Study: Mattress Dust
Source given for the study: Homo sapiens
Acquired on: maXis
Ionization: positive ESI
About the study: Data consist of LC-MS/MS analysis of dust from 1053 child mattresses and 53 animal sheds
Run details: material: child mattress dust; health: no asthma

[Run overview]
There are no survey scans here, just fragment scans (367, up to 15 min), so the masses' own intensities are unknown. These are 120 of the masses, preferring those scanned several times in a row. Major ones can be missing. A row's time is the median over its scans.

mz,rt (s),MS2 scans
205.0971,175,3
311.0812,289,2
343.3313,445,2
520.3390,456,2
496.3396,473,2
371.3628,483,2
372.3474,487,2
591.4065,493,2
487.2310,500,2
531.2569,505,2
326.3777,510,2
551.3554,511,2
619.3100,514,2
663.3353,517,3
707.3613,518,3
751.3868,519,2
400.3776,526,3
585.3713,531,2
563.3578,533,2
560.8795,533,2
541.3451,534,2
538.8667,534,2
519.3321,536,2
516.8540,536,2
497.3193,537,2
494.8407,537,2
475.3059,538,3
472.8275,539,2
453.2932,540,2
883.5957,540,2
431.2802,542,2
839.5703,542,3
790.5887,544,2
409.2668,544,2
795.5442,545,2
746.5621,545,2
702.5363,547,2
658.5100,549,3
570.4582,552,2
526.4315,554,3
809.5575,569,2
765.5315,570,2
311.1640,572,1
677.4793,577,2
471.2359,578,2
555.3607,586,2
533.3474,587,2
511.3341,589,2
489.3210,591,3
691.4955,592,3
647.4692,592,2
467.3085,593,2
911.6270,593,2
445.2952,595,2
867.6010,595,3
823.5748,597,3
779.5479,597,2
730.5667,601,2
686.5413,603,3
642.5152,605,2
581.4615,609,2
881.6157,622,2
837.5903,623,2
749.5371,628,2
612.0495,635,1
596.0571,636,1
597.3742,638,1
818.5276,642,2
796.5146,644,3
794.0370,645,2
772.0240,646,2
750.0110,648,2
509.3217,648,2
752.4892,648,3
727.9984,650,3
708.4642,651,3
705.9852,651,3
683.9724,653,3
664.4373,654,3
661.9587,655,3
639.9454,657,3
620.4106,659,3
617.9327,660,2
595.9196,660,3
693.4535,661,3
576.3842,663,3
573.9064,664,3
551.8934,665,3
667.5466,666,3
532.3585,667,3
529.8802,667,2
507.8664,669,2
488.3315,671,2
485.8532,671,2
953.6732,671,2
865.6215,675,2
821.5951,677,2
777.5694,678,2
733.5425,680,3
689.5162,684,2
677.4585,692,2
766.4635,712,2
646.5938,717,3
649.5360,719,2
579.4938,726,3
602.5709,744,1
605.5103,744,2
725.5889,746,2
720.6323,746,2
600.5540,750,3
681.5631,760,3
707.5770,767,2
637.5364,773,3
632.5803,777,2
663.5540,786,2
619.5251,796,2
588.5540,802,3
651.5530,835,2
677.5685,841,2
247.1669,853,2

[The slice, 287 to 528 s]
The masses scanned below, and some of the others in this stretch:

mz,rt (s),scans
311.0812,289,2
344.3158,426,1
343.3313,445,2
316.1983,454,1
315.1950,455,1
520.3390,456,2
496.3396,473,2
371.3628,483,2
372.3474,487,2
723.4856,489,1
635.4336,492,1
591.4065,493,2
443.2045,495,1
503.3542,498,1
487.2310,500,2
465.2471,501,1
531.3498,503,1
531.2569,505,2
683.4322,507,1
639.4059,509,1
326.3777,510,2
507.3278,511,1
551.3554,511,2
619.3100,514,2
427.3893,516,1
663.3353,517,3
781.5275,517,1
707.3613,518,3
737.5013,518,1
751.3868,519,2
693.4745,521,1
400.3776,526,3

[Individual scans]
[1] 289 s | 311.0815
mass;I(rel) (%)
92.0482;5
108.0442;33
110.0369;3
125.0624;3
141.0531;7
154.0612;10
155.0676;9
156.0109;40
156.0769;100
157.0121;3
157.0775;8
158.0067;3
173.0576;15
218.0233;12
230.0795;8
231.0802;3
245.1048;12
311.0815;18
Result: [M+H]+ of C12H14N4O4S, probably Sulfadimethoxine, COc1cc(NS(=O)(=O)c2ccc(N)cc2)nc(OC)n1.
Fragment ions: 311.0815 C12H15N4O4S+ precursor; 245.1048 C12H13N4O2+ loss of H2O2S; 218.0233 C6H8N3O4S+ (*S(=O)(=O)Nc1cc(OC)nc(OC)n1); 156.0769 C6H10N3O2+ (*Nc1cc(OC)nc(OC)n1); 156.0109 C6H6NO2S+ (*S(=O)(=O)c1ccc(N)cc1); 154.0612 C6H8N3O2+ (*Nc1cc(OC)nc(OC)n1); 108.0442 C6H6NO+; 92.0482 C6H6N+ (*c1ccc(N)cc1)
Ranked candidates for C12H14N4O4S [M+H]+: Sulfadimethoxine, COc1cc(NS(=O)(=O)c2ccc(N)cc2)nc(OC)n1 0.78; sulphamoprine, COc1cc(OC)nc(NS(=O)(=O)c2ccc(N)cc2)n1 0.09; Sulfadoxine, COc1ncnc(NS(=O)(=O)c2ccc(N)cc2)c1OC 0.05; something else 0.08

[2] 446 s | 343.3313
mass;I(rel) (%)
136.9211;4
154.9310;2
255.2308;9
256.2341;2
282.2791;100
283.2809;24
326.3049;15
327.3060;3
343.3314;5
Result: C20H43N2O2+; most likely C20H42N2O2 as [M+H]+. No structure assigned.
Fragment ions: 343.3314 C20H43N2O2+ precursor; 326.3049 C20H40NO2+ loss of NH3; 282.2791 C18H36NO+ loss of C2H7NO; 255.2308 C16H31O2+ loss of C4H12N2

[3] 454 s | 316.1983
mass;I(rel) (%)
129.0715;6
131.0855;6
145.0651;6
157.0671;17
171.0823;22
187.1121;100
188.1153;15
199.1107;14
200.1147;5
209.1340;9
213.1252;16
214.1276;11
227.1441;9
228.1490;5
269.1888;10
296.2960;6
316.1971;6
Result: [M+H]+ of C20H26O3; best candidate, uncertain: CC(C)c1ccc2c(c1)C(=O)CC1C(C)(C(=O)O)CCCC21C. Class: Prenol lipids. What was isolated is the M+1 isotope of that ion.

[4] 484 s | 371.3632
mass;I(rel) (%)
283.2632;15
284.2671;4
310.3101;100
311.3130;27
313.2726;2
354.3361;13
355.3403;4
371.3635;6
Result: C22H47N2O2+; most likely C22H46N2O2 as [M+H]+. No structure assigned.
Fragment ions: 371.3635 C22H47N2O2+ precursor; 354.3361 C22H44NO2+ loss of NH3; 310.3101 C20H40NO+ loss of C2H7NO; 283.2632 C18H35O2+ loss of C4H12N2

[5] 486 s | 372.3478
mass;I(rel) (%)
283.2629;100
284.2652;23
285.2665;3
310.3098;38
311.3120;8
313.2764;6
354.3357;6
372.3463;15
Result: C22H46NO3+; most likely C22H45NO3 as [M+H]+. No structure assigned.
Fragment ions: 372.3463 C22H46NO3+ precursor; 354.3357 C22H44NO2+ loss of H2O; 313.2764 C19H37O3+ loss of C3H9N; 310.3098 C20H40NO+ loss of C2H6O2; 283.2629 C18H35O2+ loss of C4H11NO
Ranked candidates for C22H46NO3 [M]+: 2-hexadecanoyloxyethyl-(2-hydroxyethyl)-dimethylazanium, CCCCCCCCCCCCCCCC(=O)OCC[N+](C)(C)CCO 0.11; something else 0.89

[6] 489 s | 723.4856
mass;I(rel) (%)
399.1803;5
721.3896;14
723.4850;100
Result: Composition C35H72NaO13+; not identified further. Another ion of the same compound would help confirm this.

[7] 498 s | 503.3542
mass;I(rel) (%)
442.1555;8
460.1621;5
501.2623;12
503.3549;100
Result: Best ion formula, uncertain: C25H52NaO8+. Another ion of the same compound would help confirm this.

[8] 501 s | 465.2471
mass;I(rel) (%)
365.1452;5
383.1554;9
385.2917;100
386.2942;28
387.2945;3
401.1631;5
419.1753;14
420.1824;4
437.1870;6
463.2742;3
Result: Tentatively CCCCCCCCCCCCOCCOCCOCCOCCOS(=O)(=O)O or a related isomer (C20H42O8S, [M+Na]+).
Fragment ions: 385.2917 C20H42NaO5+ loss of SO3

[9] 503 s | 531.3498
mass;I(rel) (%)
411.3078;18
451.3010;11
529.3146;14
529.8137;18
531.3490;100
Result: Best ion formula, uncertain: C26H52NaO9+. This scan alone may not settle the call.

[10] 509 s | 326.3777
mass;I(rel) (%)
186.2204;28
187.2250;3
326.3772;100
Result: [M]+ of C22H48N; probably Didecyl-dimethylammonium, CCCCCCCCCC[N+](C)(C)CCCCCCCCCC or a near isomer. Class: Organonitrogen compounds. This scan alone may not settle the call.
Fragment ions: 326.3772 C22H48N+ precursor; 186.2204 C12H28N+
Ranked candidates for C22H48N [M]+: Didecyl-dimethylammonium, CCCCCCCCCC[N+](C)(C)CCCCCCCCCC 0.40; dodecyl-dimethyl-octylazanium, CCCCCCCCCCCC[N+](C)(C)CCCCCCCC 0.04; something else 0.56

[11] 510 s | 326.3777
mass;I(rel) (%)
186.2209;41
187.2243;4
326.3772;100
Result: [M]+ of C22H48N; probably Didecyl-dimethylammonium, CCCCCCCCCC[N+](C)(C)CCCCCCCCCC or a near isomer. Class: Organonitrogen compounds. This scan alone may not settle the call.
Fragment ions: 326.3772 C22H48N+ precursor; 186.2209 C12H28N+
Ranked candidates for C22H48N [M]+: Didecyl-dimethylammonium, CCCCCCCCCC[N+](C)(C)CCCCCCCCCC 0.40; dodecyl-dimethyl-octylazanium, CCCCCCCCCCCC[N+](C)(C)CCCCCCCC 0.04; something else 0.56

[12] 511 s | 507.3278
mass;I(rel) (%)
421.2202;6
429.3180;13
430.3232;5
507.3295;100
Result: Best ion formula, uncertain: C29H47O7+. This scan alone may not settle the call.

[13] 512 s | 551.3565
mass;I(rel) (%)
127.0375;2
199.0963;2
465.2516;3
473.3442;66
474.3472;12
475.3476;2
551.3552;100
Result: Best ion formula, uncertain: C29H52NaO8+.

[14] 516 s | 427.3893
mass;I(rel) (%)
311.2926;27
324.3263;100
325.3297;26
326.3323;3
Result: Tentatively carboxymethyl-dimethyl-[3-(octadecanoylamino)propyl]azanium, CCCCCCCCCCCCCCCCCC(=O)NCCC[N+](C)(C)CC(=O)[O-] or a related isomer (C25H50N2O3, [M+H]+).
Fragment ions: 324.3263 C21H42NO+; 311.2926 C20H39O2+

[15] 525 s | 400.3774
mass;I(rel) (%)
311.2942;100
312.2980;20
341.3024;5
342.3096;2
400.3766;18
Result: Tentatively 2-hydroxyethyl-dimethyl-(2-octadecanoyloxyethyl)azanium, CCCCCCCCCCCCCCCCCC(=O)OCC[N+](C)(C)CCO or a related isomer (C24H50NO3, [M]+).
Fragment ions: 400.3766 C24H50NO3+ precursor; 341.3024 C21H41O3+ loss of C3H9N; 311.2942 C20H39O2+ loss of C4H11NO

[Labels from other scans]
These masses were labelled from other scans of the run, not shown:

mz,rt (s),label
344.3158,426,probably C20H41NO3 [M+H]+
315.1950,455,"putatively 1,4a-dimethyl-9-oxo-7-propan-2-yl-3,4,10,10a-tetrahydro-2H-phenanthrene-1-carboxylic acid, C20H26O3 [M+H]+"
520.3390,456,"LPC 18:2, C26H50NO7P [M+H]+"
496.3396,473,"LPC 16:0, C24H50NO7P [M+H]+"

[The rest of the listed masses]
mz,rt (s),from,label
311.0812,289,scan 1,"likely Sulfadimethoxine, C12H14N4O4S [M+H]+, often an added standard"
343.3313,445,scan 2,probably C20H42N2O2 [M+H]+
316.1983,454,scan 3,perhaps an isotope peak of C20H27O3+
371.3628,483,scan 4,probably C22H46N2O2 [M+H]+
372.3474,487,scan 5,probably C22H45NO3 [M+H]+
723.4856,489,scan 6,probably C35H72NaO13+
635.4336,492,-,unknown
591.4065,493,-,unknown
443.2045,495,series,"probably a PEG-type polymer or detergent, one of a series with steps of C2H4O"
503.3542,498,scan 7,tentatively C25H52NaO8+
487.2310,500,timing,"probably [M+2Na-H]+ of the molecule that gives 465.2471 (tentatively CCCCCCCCCCCCOCCOCCOCCOCCOS(=O)(=O)O or an isomer), usually a lab contaminant"
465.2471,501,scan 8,"tentatively CCCCCCCCCCCCOCCOCCOCCOCCOS(=O)(=O)O or an isomer, C20H42O8S [M+Na]+, usually a lab contaminant"
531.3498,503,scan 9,tentatively C26H52NaO9+
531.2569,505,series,"probably a PEG-type polymer or detergent, one of a series with steps of C2H4O"
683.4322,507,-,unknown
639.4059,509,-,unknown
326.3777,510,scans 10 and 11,"likely Didecyl-dimethylammonium or an isomer, C22H48N [M]+, usually a lab contaminant"
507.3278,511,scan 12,tentatively C29H47O7+
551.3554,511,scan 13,tentatively C29H52NaO8+
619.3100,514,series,"probably a PEG-type polymer or detergent, one of a series with steps of C2H4O"
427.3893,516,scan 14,"tentatively carboxymethyl-dimethyl-[3-(octadecanoylamino)propyl]azanium or an isomer, C25H50N2O3 [M+H]+, usually a lab contaminant"
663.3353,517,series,"probably a PEG-type polymer or detergent, one of a series with steps of C2H4O"
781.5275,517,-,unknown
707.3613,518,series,"probably a PEG-type polymer or detergent, one of a series with steps of C2H4O"
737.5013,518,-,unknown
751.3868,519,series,"probably a PEG-type polymer or detergent, one of a series with steps of C2H4O"
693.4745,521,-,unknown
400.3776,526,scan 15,"tentatively 2-hydroxyethyl-dimethyl-(2-octadecanoyloxyethyl)azanium or an isomer, C24H50NO3 [M]+, usually a lab contaminant"

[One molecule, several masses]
- At 501 s, 2 masses probably come from one molecule, tentatively CCCCCCCCCCCCOCCOCCOCCOCCOS(=O)(=O)O or an isomer (C20H42O8S), usually a lab contaminant: 465.2471 [M+Na]+ and 487.2310 [M+2Na-H]+.